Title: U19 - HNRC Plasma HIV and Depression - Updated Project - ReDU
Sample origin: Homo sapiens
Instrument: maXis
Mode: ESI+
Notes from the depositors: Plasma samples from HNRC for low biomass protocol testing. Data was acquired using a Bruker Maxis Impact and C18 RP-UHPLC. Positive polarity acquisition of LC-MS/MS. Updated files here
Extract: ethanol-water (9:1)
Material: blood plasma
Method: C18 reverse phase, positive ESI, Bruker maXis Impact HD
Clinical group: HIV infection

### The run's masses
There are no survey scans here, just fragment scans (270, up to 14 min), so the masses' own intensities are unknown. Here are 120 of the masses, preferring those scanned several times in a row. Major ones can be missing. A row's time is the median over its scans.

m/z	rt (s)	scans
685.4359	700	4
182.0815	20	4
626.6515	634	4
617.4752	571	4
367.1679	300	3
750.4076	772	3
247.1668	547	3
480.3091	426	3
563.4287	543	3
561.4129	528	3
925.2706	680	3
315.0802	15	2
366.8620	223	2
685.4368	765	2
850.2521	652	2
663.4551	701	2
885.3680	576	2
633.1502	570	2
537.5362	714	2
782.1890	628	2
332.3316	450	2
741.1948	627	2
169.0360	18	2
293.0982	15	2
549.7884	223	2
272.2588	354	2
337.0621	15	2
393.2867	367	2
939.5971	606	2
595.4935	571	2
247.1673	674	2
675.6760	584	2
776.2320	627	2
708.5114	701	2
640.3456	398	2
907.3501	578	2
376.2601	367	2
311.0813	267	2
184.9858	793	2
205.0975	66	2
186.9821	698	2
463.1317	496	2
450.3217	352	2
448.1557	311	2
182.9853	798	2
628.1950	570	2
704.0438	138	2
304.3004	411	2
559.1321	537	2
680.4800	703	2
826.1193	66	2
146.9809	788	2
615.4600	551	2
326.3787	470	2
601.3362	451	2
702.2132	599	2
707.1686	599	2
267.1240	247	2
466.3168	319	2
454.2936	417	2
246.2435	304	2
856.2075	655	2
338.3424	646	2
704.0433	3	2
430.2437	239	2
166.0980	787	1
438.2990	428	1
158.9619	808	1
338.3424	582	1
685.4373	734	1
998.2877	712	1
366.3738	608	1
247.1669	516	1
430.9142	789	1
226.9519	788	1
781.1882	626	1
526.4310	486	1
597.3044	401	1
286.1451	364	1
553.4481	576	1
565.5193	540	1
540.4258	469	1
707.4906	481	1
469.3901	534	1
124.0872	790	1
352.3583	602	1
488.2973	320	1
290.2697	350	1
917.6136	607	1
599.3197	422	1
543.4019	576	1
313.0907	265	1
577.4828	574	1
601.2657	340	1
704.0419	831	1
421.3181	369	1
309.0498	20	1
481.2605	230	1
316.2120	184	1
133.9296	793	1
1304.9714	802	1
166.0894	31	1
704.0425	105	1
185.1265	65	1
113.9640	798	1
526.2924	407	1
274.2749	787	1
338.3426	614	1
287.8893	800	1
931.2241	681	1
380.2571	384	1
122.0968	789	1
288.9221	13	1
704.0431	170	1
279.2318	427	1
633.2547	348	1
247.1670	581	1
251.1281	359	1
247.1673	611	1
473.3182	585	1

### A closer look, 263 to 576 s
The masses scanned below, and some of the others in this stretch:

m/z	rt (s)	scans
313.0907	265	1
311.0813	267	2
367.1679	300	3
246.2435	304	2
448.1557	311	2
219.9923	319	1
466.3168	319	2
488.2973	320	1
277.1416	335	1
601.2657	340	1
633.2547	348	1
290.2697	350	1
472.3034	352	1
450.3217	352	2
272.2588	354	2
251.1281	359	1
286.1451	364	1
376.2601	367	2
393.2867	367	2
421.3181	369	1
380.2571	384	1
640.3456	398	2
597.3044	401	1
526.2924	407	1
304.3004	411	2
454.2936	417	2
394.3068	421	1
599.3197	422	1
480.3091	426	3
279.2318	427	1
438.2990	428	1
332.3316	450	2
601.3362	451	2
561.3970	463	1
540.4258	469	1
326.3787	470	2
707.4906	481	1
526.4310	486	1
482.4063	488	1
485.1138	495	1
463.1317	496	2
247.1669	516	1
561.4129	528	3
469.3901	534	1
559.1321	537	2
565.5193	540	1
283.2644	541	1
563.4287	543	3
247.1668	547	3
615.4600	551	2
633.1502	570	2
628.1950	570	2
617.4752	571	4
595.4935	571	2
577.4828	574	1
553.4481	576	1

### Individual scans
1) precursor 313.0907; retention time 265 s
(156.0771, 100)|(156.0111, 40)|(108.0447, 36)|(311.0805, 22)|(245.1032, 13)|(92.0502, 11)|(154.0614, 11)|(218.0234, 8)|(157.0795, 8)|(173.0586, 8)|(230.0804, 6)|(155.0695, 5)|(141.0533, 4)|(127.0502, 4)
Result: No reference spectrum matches. No formula scored well. By mass alone: 156.0771 C6H10N3O2+, 154.0614 C6H8N3O2+, 108.0447 C6H6NO+, 92.0502 C6H6N+.

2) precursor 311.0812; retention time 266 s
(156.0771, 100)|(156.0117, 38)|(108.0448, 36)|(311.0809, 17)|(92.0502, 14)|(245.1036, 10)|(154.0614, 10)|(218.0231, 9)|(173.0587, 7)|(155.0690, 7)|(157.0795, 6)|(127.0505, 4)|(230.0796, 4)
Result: [M+H]+ of C12H14N4O4S, probably Sulfadimethoxine, COc1cc(NS(=O)(=O)c2ccc(N)cc2)nc(OC)n1. Likely class: Benzene and substituted derivatives.
Candidates for C12H14N4O4S [M+H]+, with the chance of each:
- 79% Sulfadimethoxine, COc1cc(NS(=O)(=O)c2ccc(N)cc2)nc(OC)n1
- 9% sulphamoprine, COc1cc(OC)nc(NS(=O)(=O)c2ccc(N)cc2)n1
- 5% Sulfadoxine, COc1ncnc(NS(=O)(=O)c2ccc(N)cc2)c1OC
- 7% other
Assigned peaks:
- 311.0809 = precursor
- 245.1036 = C12H13N4O2+ (H2O2S lost)
- 218.0231 = C6H8N3O4S+ (piece *S(=O)(=O)Nc1cc(OC)nc(OC)n1)
- 156.0771 = C6H10N3O2+ (piece *Nc1cc(OC)nc(OC)n1)
- 156.0117 = C6H6NO2S+ (piece *S(=O)(=O)c1ccc(N)cc1)
- 154.0614 = C6H8N3O2+ (piece *Nc1cc(OC)nc(OC)n1)
- 127.0505 = C5H7N2O2+
- 108.0448 = C6H6NO+
- 92.0502 = C6H6N+ (piece *c1ccc(N)cc1)

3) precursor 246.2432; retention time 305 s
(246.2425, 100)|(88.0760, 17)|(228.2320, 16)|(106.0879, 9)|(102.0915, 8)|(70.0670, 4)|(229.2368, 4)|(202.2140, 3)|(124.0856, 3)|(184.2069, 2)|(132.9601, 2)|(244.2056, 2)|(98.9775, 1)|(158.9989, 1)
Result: Ion formula C14H32NO2+; adduct and structure open. Likely class: Fatty Acyls. This scan alone may not settle the call.
Assigned peaks:
- 246.2425 = precursor
- 228.2320 = C14H30NO+ (H2O lost)
- 184.2069 = C12H26N+ (C2H6O2 lost)

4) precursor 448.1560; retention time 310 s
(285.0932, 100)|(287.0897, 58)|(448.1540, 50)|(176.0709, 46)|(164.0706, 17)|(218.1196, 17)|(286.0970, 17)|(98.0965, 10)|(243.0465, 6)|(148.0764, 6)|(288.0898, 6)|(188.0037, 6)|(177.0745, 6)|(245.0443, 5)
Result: [M+H]+ of C23H27Cl2N3O2, probably Aripiprazole, O=C1CCc2ccc(OCCCCN3CCN(c4cccc(Cl)c4Cl)CC3)cc2N1. Likely class: Diazinanes.
Candidates for C23H27Cl2N3O2 [M+H]+, with the chance of each:
- 88% Aripiprazole, O=C1CCc2ccc(OCCCCN3CCN(c4cccc(Cl)c4Cl)CC3)cc2N1
- 12% other
Assigned peaks:
- 448.1540 = precursor
- 288.0898 = C15H15ClN3O+
- 285.0932 = C14H19Cl2N2+ (piece *CCCCN1CCN(c2cccc(Cl)c2Cl)CC1)
- 243.0465 = C11H13Cl2N2+ (piece *CN1CCN(c2cccc(Cl)c2Cl)CC1)
- 188.0037 = C8H8Cl2N+
- 176.0709 = C10H10NO2+ (piece *COc1ccc2c(c1)NC(=O)CC2)
- 164.0706 = C9H10NO2+ (piece *Oc1ccc2c(c1)NC(=O)CC2)
- 148.0764 = C9H10NO+ (piece *c1ccc2c(c1)NC(=O)CC2)
- 98.0965 = C6H12N+

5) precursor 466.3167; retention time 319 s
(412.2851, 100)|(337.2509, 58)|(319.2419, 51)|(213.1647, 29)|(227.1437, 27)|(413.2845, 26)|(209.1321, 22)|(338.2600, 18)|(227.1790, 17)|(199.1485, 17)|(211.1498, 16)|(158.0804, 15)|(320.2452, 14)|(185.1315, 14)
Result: [M+H]+ of C26H43NO6, probably glycocholic acid, CC(CCC(=O)NCC(=O)O)C1CCC2C3C(O)CC4CC(O)CCC4(C)C3CC(O)C12C. Likely class: Steroids and steroid derivatives.
Candidates for C26H43NO6 [M+H]+, with the chance of each:
- 88% glycocholic acid, CC(CCC(=O)NCC(=O)O)C1CCC2C3C(O)CC4CC(O)CCC4(C)C3CC(O)C12C
- 12% other
Assigned peaks:
- 412.2851 = C26H38NO3+ (3 H2O lost)
- 338.2600 = C24H34O+•
- 319.2419 = C24H31+
- 227.1790 = C17H23+
- 227.1437 = C16H19O+
- 213.1647 = C16H21+
- 209.1321 = C16H17+
- 199.1485 = C15H19+

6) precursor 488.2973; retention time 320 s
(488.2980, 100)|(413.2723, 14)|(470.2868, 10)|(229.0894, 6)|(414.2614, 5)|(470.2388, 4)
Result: Comes out with scan 5, and the two masses fit one molecule, C26H43NO6, as [M+H]+ there and [M+Na]+ here. That would make the ion C26H43NNaO6+.

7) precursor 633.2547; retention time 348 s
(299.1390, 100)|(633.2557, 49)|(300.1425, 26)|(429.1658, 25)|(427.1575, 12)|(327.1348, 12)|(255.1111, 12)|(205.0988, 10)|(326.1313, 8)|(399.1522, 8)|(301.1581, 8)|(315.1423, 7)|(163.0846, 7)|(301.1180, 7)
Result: Ion formula probably C33H37N4O9+.
Assigned peaks:
- 633.2557 = precursor
- 429.1658 = C22H25N2O7+
- 427.1575 = C30H21NO2+•
- 399.1522 = C16H23N4O8+
- 327.1348 = C18H19N2O4+
- 301.1180 = C16H17N2O4+
- 299.1390 = C17H19N2O3+
- 255.1111 = C12H17NO5+•

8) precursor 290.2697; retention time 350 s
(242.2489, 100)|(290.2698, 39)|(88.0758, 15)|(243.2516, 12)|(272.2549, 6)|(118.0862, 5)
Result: Ion C16H36NO3+, likely [M+H]+ of C16H35NO3; structure open. Likely class: Organonitrogen compounds.
Candidates for C16H35NO3 [M+H]+, with the chance of each:
- 46% N,N-bis(2-hydroxyethyl)dodecan-1-amine oxide, CCCCCCCCCCCC[N+]([O-])(CCO)CCO
- 54% other
Assigned peaks:
- 290.2698 = precursor
- 242.2489 = C15H32NO+ (CH4O2 lost)
- 118.0862 = C5H12NO2+
- 88.0758 = C4H10NO+

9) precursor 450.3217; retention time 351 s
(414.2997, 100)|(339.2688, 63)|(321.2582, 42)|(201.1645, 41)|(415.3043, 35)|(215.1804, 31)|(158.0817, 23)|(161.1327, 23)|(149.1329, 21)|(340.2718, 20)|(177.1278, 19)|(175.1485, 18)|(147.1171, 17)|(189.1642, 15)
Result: [M+H]+ of C26H43NO5, probably Glycoursodeoxycholic acid, CC(CCC(=O)NCC(=O)O)C1CCC2C3C(O)CC4CC(O)CCC4(C)C3CCC12C. Likely class: Steroids and steroid derivatives.
Candidates for C26H43NO5 [M+H]+, with the chance of each:
- 84% Glycoursodeoxycholic acid, CC(CCC(=O)NCC(=O)O)C1CCC2C3C(O)CC4CC(O)CCC4(C)C3CCC12C
- 3% glycodeoxycholic acid, CC(CCC(=O)NCC(=O)O)C1CCC2C3CCC4CC(O)CCC4(C)C3CC(O)C12C
- 13% other
Assigned peaks:
- 414.2997 = C26H40NO3+ (2 H2O lost)
- 339.2688 = C24H35O+
- 321.2582 = C24H33+
- 215.1804 = C16H23+
- 201.1645 = C15H21+
- 189.1642 = C14H21+
- 177.1278 = C12H17O+
- 175.1485 = C13H19+
- 161.1327 = C12H17+
- 158.0817 = C7H12NO3+ (piece *C(C)CCC(=O)NCC(=O)O)
- 149.1329 = C11H17+
- 147.1171 = C11H15+

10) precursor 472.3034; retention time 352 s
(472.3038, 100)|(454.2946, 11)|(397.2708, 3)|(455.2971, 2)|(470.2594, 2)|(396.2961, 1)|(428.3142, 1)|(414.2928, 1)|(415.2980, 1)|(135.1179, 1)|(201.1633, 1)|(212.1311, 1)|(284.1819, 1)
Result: Appears at about the same time as scan 9, and the two masses fit one molecule, C26H43NO5, as [M+H]+ there and [M+Na]+ here. Going by this scan only: Tentatively glycodeoxycholic acid, CC(CCC(=O)NCC(=O)O)C1CCC2C3CCC4CC(O)CCC4(C)C3CC(O)C12C or a related isomer (C26H43NO5, [M+Na]+). Likely class: Steroids and steroid derivatives.
Candidates for C26H43NO5 [M+Na]+, with the chance of each:
- 34% glycodeoxycholic acid, CC(CCC(=O)NCC(=O)O)C1CCC2C3CCC4CC(O)CCC4(C)C3CC(O)C12C
- 3% Glycoursodeoxycholic acid, CC(CCC(=O)NCC(=O)O)C1CCC2C3C(O)CC4CC(O)CCC4(C)C3CCC12C
- 63% other
Assigned peaks:
- 472.3038 = precursor
- 454.2946 = C26H41NNaO4+ (H2O lost)
- 428.3142 = C25H43NNaO3+ (CO2 lost)
- 397.2708 = C24H38NaO3+ (C2H5NO2 lost)
- 201.1633 = C15H21+
- 135.1179 = C10H15+

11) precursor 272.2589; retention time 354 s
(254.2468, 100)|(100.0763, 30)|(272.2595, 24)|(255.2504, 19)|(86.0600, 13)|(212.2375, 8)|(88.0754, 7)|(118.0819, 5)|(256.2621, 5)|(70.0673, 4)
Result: Ion formula C16H34NO2+; adduct and structure open. Another ion of the same compound would help confirm this.

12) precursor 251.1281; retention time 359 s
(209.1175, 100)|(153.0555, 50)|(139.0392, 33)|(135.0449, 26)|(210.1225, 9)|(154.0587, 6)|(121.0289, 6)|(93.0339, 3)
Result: Ion C14H19O4+, likely [M+H]+ of C14H18O4; structure open.
Assigned peaks:
- 209.1175 = C12H17O3+ (C2H2O lost)
- 153.0555 = C8H9O3+ (C6H10O lost)
- 139.0392 = C7H7O3+
- 135.0449 = C8H7O2+
- 121.0289 = C7H5O2+

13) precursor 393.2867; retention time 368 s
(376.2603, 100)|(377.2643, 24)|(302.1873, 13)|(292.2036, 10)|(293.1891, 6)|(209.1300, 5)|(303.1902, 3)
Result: [M+NH4]+ of C21H33N3O3; best candidate, uncertain: CC(C)(C)C(=O)Nc1cc(NC(=O)C(C)(C)C)cc(NC(=O)C(C)(C)C)c1. Likely class: Benzene and substituted derivatives.
Candidates for C21H33N3O3 [M+NH4]+, with the chance of each:
- 67% CC(C)(C)C(=O)Nc1cc(NC(=O)C(C)(C)C)cc(NC(=O)C(C)(C)C)c1
- 5% N-[3,5-bis(2-methylbutanoylamino)phenyl]-2-methylbutanamide, CCC(C)C(=O)Nc1cc(NC(=O)C(C)CC)cc(NC(=O)C(C)CC)c1
- 28% other
Assigned peaks:
- 376.2603 = C21H34N3O3+ (NH3 lost)
- 302.1873 = C19H26O3+•
- 292.2036 = C16H26N3O2+

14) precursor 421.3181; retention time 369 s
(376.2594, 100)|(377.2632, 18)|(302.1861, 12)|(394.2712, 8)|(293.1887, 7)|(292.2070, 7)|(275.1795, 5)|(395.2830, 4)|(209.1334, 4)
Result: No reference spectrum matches. Candidate ion formulas, none certain: C23H41N4O3+ 0.19. Precursor loses C2H7N to 376.2594.

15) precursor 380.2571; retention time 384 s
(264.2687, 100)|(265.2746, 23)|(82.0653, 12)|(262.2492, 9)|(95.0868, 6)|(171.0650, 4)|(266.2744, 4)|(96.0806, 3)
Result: Ion formula C18H39NO5P+; adduct and structure open. This scan alone may not settle the call. Much of the strong signal is not assigned to this ion.

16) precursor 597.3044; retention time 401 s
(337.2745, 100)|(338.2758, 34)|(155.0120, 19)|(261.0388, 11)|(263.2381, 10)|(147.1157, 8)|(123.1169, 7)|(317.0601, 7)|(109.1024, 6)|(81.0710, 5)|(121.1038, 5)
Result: A weak lead: LPI 18:2, C27H49O12P, [M+H]+.
Assigned peaks:
- 337.2745 = C21H37O3+
- 263.2381 = C18H31O+
- 123.1169 = C9H15+
- 109.1024 = C8H13+
- 81.0710 = C6H9+

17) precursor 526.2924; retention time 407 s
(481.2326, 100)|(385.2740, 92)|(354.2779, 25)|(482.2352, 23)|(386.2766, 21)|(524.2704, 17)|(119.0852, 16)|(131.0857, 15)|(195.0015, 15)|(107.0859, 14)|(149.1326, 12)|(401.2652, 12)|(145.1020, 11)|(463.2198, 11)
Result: Ion formula probably C27H45NO7P+.

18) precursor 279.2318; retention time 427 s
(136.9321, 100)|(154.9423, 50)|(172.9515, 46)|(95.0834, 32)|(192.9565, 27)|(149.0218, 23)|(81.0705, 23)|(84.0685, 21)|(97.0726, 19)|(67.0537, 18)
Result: Likely inorganic or metal-containing ion.

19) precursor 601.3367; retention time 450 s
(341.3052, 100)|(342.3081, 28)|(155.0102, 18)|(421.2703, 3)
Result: Probably LPI 18:0, C27H53O12P, as [M+H]+.
Assigned peaks:
- 341.3052 = C21H41O3+
- 155.0102 = C3H8O5P+

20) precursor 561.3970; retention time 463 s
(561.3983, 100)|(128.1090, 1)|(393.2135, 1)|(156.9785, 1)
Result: Ion formula probably C28H58NaO9+.

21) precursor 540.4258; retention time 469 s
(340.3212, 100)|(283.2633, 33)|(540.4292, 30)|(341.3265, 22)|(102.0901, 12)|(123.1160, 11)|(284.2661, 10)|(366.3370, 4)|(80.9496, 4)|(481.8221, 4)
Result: Ion C31H58NO6+, likely [M+H]+ of C31H57NO6; structure open. Likely class: Fatty Acyls.
Candidates for C31H57NO6 [M+H]+, with the chance of each:
- 23% CCCCCCCCCCCCCCCC(=O)OCCN1C(C)(C)CC(OC(=O)CCC(=O)O)CC1(C)C (in silico)
- 77% other
Assigned peaks:
- 540.4292 = precursor
- 366.3370 = C23H44NO2+
- 340.3212 = C21H42NO2+
- 283.2633 = C18H35O2+

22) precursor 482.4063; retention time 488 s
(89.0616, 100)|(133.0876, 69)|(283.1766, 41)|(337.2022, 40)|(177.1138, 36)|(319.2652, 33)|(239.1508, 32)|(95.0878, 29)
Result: Ion formula C25H56NO7+; adduct and structure open. This scan alone may not settle the call.

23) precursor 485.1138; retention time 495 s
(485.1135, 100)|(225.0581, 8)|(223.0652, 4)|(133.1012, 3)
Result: Ion formula probably C23H21F3N2NaO3S+. Another ion of the same compound would help confirm this.
Assigned peaks:
- 485.1135 = precursor
- 225.0581 = C11H13O3S+
- 133.1012 = C10H13+

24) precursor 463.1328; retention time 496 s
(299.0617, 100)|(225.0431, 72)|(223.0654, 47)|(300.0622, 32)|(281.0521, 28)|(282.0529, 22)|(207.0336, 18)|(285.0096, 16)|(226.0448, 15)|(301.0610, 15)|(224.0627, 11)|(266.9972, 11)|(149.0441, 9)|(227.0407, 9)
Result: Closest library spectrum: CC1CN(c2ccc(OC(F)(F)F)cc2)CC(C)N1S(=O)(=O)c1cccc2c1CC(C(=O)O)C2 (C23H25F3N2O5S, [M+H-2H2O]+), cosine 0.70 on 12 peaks; too weak to name it. No formula scored well.

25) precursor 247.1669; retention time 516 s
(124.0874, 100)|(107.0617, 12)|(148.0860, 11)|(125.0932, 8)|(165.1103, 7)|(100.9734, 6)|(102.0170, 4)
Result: Ion formula probably C12H19N6+. The call may need more than this one scan.
Assigned peaks:
- 124.0874 = C6H10N3+

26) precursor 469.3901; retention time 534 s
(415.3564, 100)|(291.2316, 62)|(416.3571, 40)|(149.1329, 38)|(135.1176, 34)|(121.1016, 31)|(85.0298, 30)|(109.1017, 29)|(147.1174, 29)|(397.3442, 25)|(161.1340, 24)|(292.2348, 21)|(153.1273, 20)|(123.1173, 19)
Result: Ion formula probably C28H53O5+. This scan alone may not settle the call.
Assigned peaks:
- 415.3564 = C28H47O2+ (3 H2O lost)
- 153.1273 = C10H17O+
- 149.1329 = C11H17+
- 147.1174 = C11H15+
- 135.1176 = C10H15+
- 123.1173 = C9H15+
- 121.1016 = C9H13+
- 109.1017 = C8H13+

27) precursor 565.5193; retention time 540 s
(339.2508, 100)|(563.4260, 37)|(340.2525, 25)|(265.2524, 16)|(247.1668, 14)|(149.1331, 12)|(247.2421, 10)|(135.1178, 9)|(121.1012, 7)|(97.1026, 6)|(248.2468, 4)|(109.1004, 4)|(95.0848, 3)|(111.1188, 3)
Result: Ion formula probably C36H69O4+.

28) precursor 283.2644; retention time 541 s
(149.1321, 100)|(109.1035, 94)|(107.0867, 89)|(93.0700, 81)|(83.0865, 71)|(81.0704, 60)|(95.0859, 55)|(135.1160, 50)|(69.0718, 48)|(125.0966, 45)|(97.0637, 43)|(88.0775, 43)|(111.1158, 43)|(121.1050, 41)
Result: Ion formula probably C18H35O2+. This scan alone may not settle the call.

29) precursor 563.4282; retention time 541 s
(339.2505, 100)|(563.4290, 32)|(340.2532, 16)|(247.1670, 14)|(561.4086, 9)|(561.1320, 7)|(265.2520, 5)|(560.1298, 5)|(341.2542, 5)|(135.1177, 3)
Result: Ion C32H60NaO6+, likely [M+Na]+ of C32H60O6; structure open.
Assigned peaks:
- 563.4290 = precursor
- 339.2505 = C18H36NaO4+
- 265.2520 = C16H34NaO+
- 247.1670 = C14H24NaO2+

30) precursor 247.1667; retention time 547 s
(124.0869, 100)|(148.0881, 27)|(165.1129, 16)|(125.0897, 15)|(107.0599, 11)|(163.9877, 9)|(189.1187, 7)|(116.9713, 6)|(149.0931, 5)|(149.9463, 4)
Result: Ion formula probably C12H19N6+. This scan alone may not settle the call.
Assigned peaks:
- 165.1129 = C8H13N4+ (C4H6N2 lost)
- 148.0881 = C8H10N3+ (C4H9N3 lost)
- 124.0869 = C6H10N3+
- 107.0599 = C6H7N2+

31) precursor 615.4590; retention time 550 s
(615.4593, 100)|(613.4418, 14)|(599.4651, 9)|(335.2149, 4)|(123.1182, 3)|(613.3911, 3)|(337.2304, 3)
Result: Ion formula C36H64NaO6+; adduct and structure open. This scan alone may not settle the call.

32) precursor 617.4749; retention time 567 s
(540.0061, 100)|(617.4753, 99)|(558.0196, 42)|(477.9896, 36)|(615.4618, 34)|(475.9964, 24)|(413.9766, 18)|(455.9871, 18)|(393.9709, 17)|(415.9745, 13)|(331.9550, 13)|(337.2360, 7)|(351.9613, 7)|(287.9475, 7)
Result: Ion formula probably C36H66NaO6+. This scan alone may not settle the call. Much of the strong signal is not assigned to this ion.

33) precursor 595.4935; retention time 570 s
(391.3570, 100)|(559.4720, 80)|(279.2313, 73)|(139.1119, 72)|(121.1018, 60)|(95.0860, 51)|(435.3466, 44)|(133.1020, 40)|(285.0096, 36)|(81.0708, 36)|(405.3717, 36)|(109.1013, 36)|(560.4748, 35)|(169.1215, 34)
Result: Ion formula probably C36H67O6+.
Candidates for C36H66O6 [M+H]+, with the chance of each:
- 4% 13,24-dioxohexatriacontanedioic acid, O=C(O)CCCCCCCCCCCC(=O)CCCCCCCCCCC(=O)CCCCCCCCCCCC(=O)O
- 3% CCCCCCC(O)CC=CCCCCCCC(C(=O)O)C(=CCCCCCCCCO)CCCCCCCC(=O)O
- 93% other
Assigned peaks:
- 559.4720 = C36H63O4+ (2 H2O lost)
- 435.3466 = C27H47O4+
- 391.3570 = C26H47O2+
- 279.2313 = C18H31O2+
- 139.1119 = C9H15O+
- 133.1020 = C10H13+
- 121.1018 = C9H13+
- 109.1013 = C8H13+
- 95.0860 = C7H11+
- 81.0708 = C6H9+

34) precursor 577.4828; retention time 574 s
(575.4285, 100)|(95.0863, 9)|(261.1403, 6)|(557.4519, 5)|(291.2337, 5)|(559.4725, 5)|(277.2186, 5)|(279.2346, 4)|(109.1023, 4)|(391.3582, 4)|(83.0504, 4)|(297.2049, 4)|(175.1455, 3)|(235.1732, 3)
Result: Ion formula C36H65O5+; adduct and structure open. This scan alone may not settle the call. Much of the strong signal is not assigned to this ion.

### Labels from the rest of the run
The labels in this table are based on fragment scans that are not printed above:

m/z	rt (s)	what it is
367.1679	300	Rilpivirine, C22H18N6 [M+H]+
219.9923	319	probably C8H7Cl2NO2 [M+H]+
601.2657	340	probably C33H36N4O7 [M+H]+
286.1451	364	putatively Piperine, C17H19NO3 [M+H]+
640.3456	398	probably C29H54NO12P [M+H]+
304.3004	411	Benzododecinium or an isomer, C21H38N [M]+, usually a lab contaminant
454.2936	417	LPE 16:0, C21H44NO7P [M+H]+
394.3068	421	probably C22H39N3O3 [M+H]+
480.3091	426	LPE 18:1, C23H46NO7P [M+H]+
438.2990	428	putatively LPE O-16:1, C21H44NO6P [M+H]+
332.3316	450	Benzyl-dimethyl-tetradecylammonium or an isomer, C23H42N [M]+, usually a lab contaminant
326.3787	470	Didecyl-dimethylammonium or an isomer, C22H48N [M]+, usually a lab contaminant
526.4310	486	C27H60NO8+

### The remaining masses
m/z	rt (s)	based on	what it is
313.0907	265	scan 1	unassigned
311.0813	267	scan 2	likely Sulfadimethoxine, C12H14N4O4S [M+H]+, often an added standard
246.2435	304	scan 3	probably C14H32NO2+
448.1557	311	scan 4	likely Aripiprazole, C23H27Cl2N3O2 [M+H]+
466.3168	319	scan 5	likely glycocholic acid, C26H43NO6 [M+H]+
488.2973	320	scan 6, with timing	probably [M+Na]+ of the molecule that gives 466.3168 (likely glycocholic acid)
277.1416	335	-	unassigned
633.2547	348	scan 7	tentatively C33H37N4O9+
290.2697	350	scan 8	probably C16H35NO3 [M+H]+
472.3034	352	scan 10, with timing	tentatively glycodeoxycholic acid or an isomer, C26H43NO5 [M+Na]+, though it may just be [M+Na]+ of the molecule that gives 450.3217 (likely Glycoursodeoxycholic acid)
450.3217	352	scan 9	likely Glycoursodeoxycholic acid, C26H43NO5 [M+H]+
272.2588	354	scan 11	probably C16H34NO2+
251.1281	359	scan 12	probably C14H18O4 [M+H]+
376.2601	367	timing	probably [M+H]+ of the molecule that gives 393.2867 (C21H33N3O3), usually a lab contaminant
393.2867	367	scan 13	tentatively CC(C)(C)C(=O)Nc1cc(NC(=O)C(C)(C)C)cc(NC(=O)C(C)(C)C)c1, C21H33N3O3 [M+NH4]+, usually a lab contaminant
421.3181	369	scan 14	unassigned
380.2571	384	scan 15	probably C18H39NO5P+ (the spectrum may be mixed)
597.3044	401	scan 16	tentatively LPI 18:2, C27H49O12P [M+H]+
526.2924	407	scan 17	tentatively C27H45NO7P+
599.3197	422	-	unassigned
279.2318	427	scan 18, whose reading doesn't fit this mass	unassigned
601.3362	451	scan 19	likely LPI 18:0, C27H53O12P [M+H]+
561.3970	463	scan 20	tentatively C28H58NaO9+
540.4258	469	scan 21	probably C31H57NO6 [M+H]+
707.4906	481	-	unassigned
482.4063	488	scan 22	probably C25H56NO7+
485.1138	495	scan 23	tentatively C23H21F3N2NaO3S+
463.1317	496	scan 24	unassigned
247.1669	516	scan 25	tentatively C12H19N6+
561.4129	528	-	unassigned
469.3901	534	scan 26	tentatively C28H53O5+
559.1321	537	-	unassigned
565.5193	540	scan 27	tentatively C36H69O4+
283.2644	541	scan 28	tentatively C18H35O2+
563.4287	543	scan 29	probably C32H60O6 [M+Na]+
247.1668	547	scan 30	tentatively C12H19N6+
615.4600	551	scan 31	probably C36H64NaO6+
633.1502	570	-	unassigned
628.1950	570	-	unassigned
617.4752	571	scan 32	tentatively C36H66NaO6+ (the spectrum may be mixed)
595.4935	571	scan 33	tentatively C36H67O6+
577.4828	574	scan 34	probably C36H65O5+ (the spectrum may be mixed)
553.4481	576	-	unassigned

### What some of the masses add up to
- At 319 s, 2 masses probably come from one molecule, likely glycocholic acid (C26H43NO6): 466.3168 [M+H]+ and 488.2973 [M+Na]+.
- At 367 s, 2 masses probably come from one molecule, tentatively CC(C)(C)C(=O)Nc1cc(NC(=O)C(C)(C)C)cc(NC(=O)C(C)(C)C)c1 (C21H33N3O3), usually a lab contaminant: 393.2867 [M+NH4]+ and 376.2601 [M+H]+.